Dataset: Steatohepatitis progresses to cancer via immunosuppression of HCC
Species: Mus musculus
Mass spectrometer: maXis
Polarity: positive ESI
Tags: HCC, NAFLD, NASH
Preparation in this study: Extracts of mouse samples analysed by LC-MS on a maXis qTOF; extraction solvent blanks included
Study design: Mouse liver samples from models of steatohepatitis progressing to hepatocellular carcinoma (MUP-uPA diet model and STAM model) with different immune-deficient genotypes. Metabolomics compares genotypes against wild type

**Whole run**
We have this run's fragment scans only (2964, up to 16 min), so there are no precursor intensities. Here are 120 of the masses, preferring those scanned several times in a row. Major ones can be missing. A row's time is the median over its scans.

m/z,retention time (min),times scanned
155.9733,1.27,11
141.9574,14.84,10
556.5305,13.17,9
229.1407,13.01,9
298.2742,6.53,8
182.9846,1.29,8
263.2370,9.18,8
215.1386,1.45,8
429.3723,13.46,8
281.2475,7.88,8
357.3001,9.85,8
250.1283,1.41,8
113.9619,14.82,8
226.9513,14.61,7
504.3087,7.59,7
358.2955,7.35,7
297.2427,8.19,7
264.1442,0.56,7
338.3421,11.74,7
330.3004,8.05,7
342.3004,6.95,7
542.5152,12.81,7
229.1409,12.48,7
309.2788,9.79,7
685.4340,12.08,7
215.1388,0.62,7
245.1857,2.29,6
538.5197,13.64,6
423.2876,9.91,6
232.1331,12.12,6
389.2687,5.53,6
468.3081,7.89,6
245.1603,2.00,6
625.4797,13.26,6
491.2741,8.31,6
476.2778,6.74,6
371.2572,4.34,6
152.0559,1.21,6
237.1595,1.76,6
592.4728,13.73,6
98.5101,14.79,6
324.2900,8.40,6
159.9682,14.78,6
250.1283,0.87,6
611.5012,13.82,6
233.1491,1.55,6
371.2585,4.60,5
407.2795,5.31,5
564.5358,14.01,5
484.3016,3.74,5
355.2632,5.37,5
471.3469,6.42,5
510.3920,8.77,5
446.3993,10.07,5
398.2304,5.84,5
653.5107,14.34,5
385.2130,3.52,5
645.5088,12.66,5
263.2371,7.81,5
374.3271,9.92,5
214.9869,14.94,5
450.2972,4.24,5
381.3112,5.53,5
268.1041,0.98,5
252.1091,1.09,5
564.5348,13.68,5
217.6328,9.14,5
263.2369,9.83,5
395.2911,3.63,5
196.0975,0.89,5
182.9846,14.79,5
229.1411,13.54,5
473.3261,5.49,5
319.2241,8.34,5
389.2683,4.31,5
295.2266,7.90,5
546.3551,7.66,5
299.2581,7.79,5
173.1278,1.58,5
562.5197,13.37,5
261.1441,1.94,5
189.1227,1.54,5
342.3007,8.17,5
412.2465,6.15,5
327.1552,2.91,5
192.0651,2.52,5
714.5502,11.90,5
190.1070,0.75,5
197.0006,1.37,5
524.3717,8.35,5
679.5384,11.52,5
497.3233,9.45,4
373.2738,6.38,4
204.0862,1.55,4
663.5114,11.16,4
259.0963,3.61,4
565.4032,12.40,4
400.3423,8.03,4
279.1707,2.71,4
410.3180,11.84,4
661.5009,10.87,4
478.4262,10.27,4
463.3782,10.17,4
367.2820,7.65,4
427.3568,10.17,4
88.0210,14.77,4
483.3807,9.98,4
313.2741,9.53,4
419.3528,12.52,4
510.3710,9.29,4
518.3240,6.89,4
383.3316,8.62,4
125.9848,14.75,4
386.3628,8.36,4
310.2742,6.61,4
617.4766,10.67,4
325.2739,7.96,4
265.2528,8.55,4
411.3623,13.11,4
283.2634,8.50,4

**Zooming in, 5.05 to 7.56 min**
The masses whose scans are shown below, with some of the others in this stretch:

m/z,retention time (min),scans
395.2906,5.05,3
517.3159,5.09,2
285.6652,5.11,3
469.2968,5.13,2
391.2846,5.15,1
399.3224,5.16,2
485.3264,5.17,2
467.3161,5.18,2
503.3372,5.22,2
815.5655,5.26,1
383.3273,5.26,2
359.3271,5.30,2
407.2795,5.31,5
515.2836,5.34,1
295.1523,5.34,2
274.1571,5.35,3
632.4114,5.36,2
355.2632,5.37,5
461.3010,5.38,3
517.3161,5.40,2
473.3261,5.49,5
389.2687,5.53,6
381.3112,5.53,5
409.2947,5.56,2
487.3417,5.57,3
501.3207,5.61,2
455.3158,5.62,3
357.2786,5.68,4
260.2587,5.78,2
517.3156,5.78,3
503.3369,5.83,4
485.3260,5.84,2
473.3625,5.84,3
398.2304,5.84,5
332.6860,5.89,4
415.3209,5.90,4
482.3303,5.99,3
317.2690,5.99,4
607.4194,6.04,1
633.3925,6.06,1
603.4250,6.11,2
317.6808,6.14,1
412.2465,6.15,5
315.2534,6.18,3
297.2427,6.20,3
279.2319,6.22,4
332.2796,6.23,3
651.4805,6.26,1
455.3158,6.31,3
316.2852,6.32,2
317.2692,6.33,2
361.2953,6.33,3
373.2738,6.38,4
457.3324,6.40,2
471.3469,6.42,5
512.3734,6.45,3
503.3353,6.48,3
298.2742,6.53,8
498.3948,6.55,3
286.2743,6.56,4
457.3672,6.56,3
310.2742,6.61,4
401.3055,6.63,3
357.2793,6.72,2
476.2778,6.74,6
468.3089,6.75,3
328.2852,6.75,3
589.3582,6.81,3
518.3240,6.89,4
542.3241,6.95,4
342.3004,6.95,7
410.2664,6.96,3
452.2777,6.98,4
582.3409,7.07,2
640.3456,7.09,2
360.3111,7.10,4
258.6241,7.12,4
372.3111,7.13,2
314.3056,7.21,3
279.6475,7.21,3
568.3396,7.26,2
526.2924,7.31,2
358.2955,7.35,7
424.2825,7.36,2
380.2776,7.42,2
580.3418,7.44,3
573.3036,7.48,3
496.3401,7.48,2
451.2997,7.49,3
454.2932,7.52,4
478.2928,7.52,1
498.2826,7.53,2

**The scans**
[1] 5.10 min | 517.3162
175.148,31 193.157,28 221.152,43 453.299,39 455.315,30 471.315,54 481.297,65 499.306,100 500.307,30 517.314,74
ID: Ion formula C30H45O7+; adduct and structure open.

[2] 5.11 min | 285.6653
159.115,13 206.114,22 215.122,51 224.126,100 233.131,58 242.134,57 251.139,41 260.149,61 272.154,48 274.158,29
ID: No confident formula. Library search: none.

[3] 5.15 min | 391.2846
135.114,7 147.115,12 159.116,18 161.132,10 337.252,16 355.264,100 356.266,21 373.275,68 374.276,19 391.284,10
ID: Ion formula C24H39O4+; adduct and structure open. A better scan would help confirm this. Estimated probability 0.98.
Annotated peaks: 159.116 C12H15+; 161.132 C12H17+; 337.252 C24H33O+; 355.264 C24H35O2+; 391.284 C24H39O4+ precursor

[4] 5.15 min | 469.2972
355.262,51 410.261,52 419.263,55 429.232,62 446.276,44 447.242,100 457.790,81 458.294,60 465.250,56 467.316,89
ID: No confident formula. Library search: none.

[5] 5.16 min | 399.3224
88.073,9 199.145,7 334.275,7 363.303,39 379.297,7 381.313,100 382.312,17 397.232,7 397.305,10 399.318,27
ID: Tentative composition C22H43N2O4+. A better scan would help confirm this.

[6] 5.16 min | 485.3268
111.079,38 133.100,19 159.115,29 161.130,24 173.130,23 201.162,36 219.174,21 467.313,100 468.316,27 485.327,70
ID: Ion formula C30H45O5+; adduct and structure open. A better scan would help confirm this.

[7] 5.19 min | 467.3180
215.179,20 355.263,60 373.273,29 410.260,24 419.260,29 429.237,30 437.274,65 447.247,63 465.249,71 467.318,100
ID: No confident formula. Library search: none.

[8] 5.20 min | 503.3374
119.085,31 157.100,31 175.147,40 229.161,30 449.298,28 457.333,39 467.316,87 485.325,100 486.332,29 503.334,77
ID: Ion formula C30H47O6+; adduct and structure open. Estimated probability 1.00.
Annotated peaks: 119.085 C9H11+; 157.100 C12H13+; 175.147 C13H19+; 467.316 C30H43O4+; 485.325 C30H45O5+; 486.332 C30H46O5+•; 503.334 C30H47O6+ precursor

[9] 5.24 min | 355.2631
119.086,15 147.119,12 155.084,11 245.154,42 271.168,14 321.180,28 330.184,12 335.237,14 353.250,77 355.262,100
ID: Tentative composition C24H35O2+.

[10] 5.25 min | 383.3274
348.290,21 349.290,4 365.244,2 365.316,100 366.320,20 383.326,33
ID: C22H43N2O3+; most likely C22H42N2O3 as [M+H]+. No structure assigned. Estimated probability 0.97.
Annotated peaks: 348.290 C22H38NO2+; 365.316 C22H41N2O2+; 383.326 C22H43N2O3+ precursor

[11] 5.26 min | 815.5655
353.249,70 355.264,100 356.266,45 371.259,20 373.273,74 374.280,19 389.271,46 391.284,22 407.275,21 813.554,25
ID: No confident formula. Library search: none.

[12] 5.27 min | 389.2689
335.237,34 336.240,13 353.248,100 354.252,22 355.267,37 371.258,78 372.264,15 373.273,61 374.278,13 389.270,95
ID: Ion formula C24H37O4+; adduct and structure open. A better scan would help confirm this. Estimated probability 0.97.
Annotated peaks: 335.237 C24H31O+; 353.248 C24H33O2+; 371.258 C24H35O3+; 372.264 C24H36O3+•; 389.270 C24H37O4+ precursor
Candidates, with the chance of each: 3,12-Diketocholanic acid, CC(CCC(=O)O)C1CCC2C3CCC4CC(=O)CCC4(C)C3CC(=O)C12C as [M+H]+: 0.23; 7-Ketodeoxycholic acid, CC(CCC(=O)O)C1CCC2C3C(=O)CC4CC(O)CCC4(C)C3CC(O)C12C as [M+H-H2O]+: 0.05; 3beta-Hydroxy-11-oxo-5beta-chol-8-en-24-oic Acid, CC(CCC(=O)O)C1CCC2C3=C(C(=O)CC21C)C1(C)CCC(O)CC1CC3 as [M+H]+: 0.04; not listed: 0.68

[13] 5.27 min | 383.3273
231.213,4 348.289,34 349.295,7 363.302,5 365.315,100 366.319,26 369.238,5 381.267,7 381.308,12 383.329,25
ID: C22H43N2O3+; most likely C22H42N2O3 as [M+H]+. No structure assigned. Estimated probability 0.92.
Annotated peaks: 348.289 C22H38NO2+; 365.315 C22H41N2O2+; 383.329 C22H43N2O3+ precursor

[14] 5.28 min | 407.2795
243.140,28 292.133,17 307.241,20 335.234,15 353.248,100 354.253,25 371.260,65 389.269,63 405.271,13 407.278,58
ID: Ion formula C24H39O5+; adduct and structure open. A better scan would help confirm this.

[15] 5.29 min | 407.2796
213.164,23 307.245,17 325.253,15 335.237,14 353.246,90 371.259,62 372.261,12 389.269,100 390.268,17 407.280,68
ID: Ion formula C24H39O5+; adduct and structure open. Estimated probability 1.00.
Annotated peaks: 213.164 C16H21+; 335.237 C24H31O+; 353.246 C24H33O2+; 371.259 C24H35O3+; 389.269 C24H37O4+; 407.280 C24H39O5+ precursor

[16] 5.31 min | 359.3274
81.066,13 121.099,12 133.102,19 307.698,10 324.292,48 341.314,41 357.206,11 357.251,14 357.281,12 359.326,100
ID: Tentative composition C20H43N2O3+. A better scan would help confirm this.

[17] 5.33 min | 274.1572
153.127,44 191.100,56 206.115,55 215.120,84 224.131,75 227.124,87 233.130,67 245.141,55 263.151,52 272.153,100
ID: Low-mass fragments fit 153.127 C10H17O+. No confident formula. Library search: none.

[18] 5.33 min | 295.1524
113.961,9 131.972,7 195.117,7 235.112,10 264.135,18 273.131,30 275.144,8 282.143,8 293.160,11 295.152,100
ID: Tentative composition C14H24NaO5+. This ion alone may not settle the call.

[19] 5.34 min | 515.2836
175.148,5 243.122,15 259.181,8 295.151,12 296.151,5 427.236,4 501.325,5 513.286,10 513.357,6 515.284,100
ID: No confident formula. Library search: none.

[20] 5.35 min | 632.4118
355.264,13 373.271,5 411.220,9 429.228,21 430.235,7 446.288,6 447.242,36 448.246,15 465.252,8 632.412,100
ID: No confident formula. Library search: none.

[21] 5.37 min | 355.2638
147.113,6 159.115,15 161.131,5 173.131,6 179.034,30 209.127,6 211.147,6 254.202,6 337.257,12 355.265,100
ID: Low-mass fragments fit 173.131 C13H17+, 161.131 C12H17+. No confident formula. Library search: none.

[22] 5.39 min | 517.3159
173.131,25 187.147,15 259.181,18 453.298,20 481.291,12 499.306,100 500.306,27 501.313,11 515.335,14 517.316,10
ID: Ion formula C30H45O7+; adduct and structure open. A better scan would help confirm this. Estimated probability 0.95.
Annotated peaks: 187.147 C14H19+; 453.298 C29H41O4+; 499.306 C30H43O6+; 517.316 C30H45O7+ precursor

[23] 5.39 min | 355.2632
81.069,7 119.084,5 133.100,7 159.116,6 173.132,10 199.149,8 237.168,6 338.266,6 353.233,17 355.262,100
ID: Tentative composition C24H35O2+.

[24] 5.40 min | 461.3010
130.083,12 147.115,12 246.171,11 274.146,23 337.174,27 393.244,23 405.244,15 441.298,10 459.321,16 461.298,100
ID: Tentative composition C26H41N2O5+.

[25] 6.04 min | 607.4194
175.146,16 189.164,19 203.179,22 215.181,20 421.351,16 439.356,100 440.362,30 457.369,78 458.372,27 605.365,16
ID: C35H59O8+; most likely C35H58O8 as [M+H]+. No structure assigned. Estimated probability 0.90.
Annotated peaks: 189.164 C14H21+; 203.179 C15H23+; 421.351 C23H49O6+; 439.356 C30H47O2+; 457.369 C30H49O3+

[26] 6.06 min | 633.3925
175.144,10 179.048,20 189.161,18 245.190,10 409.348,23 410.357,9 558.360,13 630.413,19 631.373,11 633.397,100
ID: Mass differences fit C2H5NO2 to 558.360. No confident formula. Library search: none.

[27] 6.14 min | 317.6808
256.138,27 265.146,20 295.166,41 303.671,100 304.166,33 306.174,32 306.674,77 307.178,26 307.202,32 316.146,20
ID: No confident formula. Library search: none.

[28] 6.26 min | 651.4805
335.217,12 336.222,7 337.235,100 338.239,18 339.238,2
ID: Ion formula C36H68NaO8+; adduct and structure open. This ion alone may not settle the call. Estimated probability 0.91.
Annotated peaks: 335.217 C18H32NaO4+

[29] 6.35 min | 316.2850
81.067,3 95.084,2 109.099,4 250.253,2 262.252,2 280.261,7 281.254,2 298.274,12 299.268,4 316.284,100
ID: Ion formula C18H38NO3+; adduct and structure open. Estimated probability 0.99.
Annotated peaks: 250.253 C17H32N+; 262.252 C18H32N+; 280.261 C18H34NO+; 298.274 C18H36NO2+; 316.284 C18H38NO3+ precursor

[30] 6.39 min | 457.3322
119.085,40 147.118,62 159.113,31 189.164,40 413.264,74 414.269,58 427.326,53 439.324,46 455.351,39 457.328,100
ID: Tentative composition C29H45O4+. Some main peaks are unassigned, so the spectrum may be mixed.

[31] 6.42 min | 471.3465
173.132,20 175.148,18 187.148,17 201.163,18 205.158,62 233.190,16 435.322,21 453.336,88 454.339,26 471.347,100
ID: Ion formula C30H47O4+; adduct and structure open. Estimated probability 1.00.
Annotated peaks: 173.132 C13H17+; 175.148 C13H19+; 187.148 C14H19+; 201.163 C15H21+; 205.158 C14H21O+; 233.190 C16H25O+; 453.336 C30H45O3+; 471.347 C30H47O4+ precursor

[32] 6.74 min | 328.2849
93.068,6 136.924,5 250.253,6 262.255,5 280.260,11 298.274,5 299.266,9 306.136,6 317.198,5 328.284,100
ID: Tentative composition C19H38NO3+.

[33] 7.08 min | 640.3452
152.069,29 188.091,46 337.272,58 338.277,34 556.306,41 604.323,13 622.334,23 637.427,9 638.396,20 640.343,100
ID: C29H55NO12P+; most likely C29H54NO12P as [M+H]+. No structure assigned. Estimated probability 0.92. Class: Glycerophospholipids.
Annotated peaks: 188.091 C8H14NO4+; 337.272 C21H37O3+; 604.323 C29H51NO10P+; 622.334 C29H53NO11P+; 640.343 C29H55NO12P+ precursor
Candidates for C29H54NO12P [M+H]+, with the chance of each: CCCCCC=CCC=CCCCCCCCC(=O)OCC(O)COP(=O)(O)OCCNCC1(O)OCC(O)C(O)C1O: 0.44; CCCCCC=CCC=CCCCCCCCC(=O)OC(CO)COP(=O)(O)OCCNCC1(O)OCC(O)C(O)C1O: 0.27; Hexosyl LPE 18:2, CCCCCC=CCC=CCCCCCCCC(=O)OC(CO)COP(=O)(O)OCCNC1OC(CO)C(O)C(O)C1O: 0.06; not listed: 0.23

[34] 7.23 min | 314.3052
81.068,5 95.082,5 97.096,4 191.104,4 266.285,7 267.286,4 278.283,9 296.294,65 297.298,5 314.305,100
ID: C19H40NO2+; most likely C19H39NO2 as [M+H]+. No structure assigned. Estimated probability 0.94.
Annotated peaks: 278.283 C19H36N+; 296.294 C19H38NO+; 314.305 C19H40NO2+ precursor
Candidates for C19H39NO2 [M+H]+, with the chance of each: 2-(methylamino)octadec-4-ene-1,3-diol, CCCCCCCCCCCCCC=CC(O)C(CO)NC: 0.14; not listed: 0.86

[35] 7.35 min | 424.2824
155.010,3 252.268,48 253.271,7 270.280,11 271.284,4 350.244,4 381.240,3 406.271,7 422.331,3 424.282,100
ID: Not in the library, but it fragments like LPE O-16:1 offset by -14.0157 = -CH2. Formula C20H42NO6P, [M+H]+. The link is tentative.
Annotated peaks: 155.010 C3H8O5P+; 252.268 C17H34N+; 270.280 C17H36NO+; 350.244 C17H37NO4P+; 406.271 C20H41NO5P+; 424.282 C20H43NO6P+ precursor

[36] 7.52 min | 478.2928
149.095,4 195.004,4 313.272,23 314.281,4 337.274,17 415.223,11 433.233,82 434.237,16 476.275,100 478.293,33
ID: Tentative composition C23H45NO7P+. May be an in-source fragment. Estimated probability 0.73.
Annotated peaks: 195.004 C5H8O6P+; 313.272 C19H37O3+; 337.274 C21H37O3+; 415.223 C21H36O6P+; 433.233 C21H38O7P+; 478.293 C23H45NO7P+ precursor

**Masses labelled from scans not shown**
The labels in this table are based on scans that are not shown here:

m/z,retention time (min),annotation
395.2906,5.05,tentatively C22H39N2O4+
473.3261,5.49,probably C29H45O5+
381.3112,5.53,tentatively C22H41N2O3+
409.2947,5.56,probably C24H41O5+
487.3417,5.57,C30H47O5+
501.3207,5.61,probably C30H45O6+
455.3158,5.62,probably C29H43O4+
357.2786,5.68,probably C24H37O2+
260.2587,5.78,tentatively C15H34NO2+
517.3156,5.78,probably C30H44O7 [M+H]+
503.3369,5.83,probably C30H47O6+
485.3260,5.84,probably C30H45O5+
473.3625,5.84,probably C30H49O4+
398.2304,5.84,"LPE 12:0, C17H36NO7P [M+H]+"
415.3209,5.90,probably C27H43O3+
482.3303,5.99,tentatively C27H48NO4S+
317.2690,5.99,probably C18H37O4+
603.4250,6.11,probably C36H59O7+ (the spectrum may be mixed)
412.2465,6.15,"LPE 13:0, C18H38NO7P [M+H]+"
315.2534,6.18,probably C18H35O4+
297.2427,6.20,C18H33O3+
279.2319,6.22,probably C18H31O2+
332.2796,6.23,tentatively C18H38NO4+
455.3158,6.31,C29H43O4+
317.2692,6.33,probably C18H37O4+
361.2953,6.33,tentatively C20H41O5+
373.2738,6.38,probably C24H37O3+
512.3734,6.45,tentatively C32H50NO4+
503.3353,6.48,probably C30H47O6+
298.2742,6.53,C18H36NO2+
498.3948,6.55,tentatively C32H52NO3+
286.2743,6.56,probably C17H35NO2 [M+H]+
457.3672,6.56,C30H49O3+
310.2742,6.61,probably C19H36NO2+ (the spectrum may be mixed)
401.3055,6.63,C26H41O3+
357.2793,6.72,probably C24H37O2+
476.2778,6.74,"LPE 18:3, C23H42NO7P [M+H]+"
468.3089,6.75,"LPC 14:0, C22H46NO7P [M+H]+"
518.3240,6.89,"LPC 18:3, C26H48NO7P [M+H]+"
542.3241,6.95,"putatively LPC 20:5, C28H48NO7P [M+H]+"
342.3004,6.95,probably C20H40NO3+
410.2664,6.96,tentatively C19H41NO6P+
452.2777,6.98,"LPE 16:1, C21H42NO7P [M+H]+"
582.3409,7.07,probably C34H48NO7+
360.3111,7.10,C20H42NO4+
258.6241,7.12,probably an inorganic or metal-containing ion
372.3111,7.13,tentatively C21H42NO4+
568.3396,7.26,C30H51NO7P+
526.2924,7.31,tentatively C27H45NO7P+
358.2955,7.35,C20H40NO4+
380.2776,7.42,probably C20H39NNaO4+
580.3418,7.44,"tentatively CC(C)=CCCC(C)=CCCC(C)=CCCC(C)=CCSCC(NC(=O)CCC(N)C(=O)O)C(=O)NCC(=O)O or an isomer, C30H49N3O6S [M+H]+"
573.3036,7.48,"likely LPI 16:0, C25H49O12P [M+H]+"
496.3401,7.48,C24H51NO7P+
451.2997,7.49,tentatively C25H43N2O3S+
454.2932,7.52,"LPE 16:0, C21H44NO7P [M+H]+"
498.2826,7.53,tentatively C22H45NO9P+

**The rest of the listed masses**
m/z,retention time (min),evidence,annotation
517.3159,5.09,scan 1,probably C30H45O7+
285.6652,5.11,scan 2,no label
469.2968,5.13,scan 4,no label
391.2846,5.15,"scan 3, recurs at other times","probably C24H39O4+ (perhaps background, or a peak's tail)"
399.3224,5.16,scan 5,tentatively C22H43N2O4+
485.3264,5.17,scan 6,probably C30H45O5+
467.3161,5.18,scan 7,no label
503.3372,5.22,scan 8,C30H47O6+
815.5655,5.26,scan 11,no label
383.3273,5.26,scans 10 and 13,probably C22H42N2O3 [M+H]+
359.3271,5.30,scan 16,tentatively C20H43N2O3+
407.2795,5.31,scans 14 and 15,probably C24H39O5+
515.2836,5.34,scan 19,no label
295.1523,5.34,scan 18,tentatively C14H24NaO5+
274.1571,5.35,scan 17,no label
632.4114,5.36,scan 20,no label
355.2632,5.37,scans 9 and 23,tentatively C24H35O2+
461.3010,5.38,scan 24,tentatively C26H41N2O5+
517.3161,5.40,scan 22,probably C30H45O7+
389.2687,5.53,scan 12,probably C24H37O4+
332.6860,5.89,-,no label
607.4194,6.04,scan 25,probably C35H58O8 [M+H]+
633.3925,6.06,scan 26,no label
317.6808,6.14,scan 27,no label
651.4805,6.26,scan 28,probably C36H68NaO8+
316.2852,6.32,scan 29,C18H38NO3+
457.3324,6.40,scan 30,tentatively C29H45O4+ (the spectrum may be mixed)
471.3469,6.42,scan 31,C30H47O4+
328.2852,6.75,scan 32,tentatively C19H38NO3+
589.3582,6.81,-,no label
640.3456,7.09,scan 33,probably C29H54NO12P [M+H]+
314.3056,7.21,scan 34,probably C19H39NO2 [M+H]+
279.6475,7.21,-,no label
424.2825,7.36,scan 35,probably C20H42NO6P [M+H]+
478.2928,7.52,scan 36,tentatively C23H45NO7P+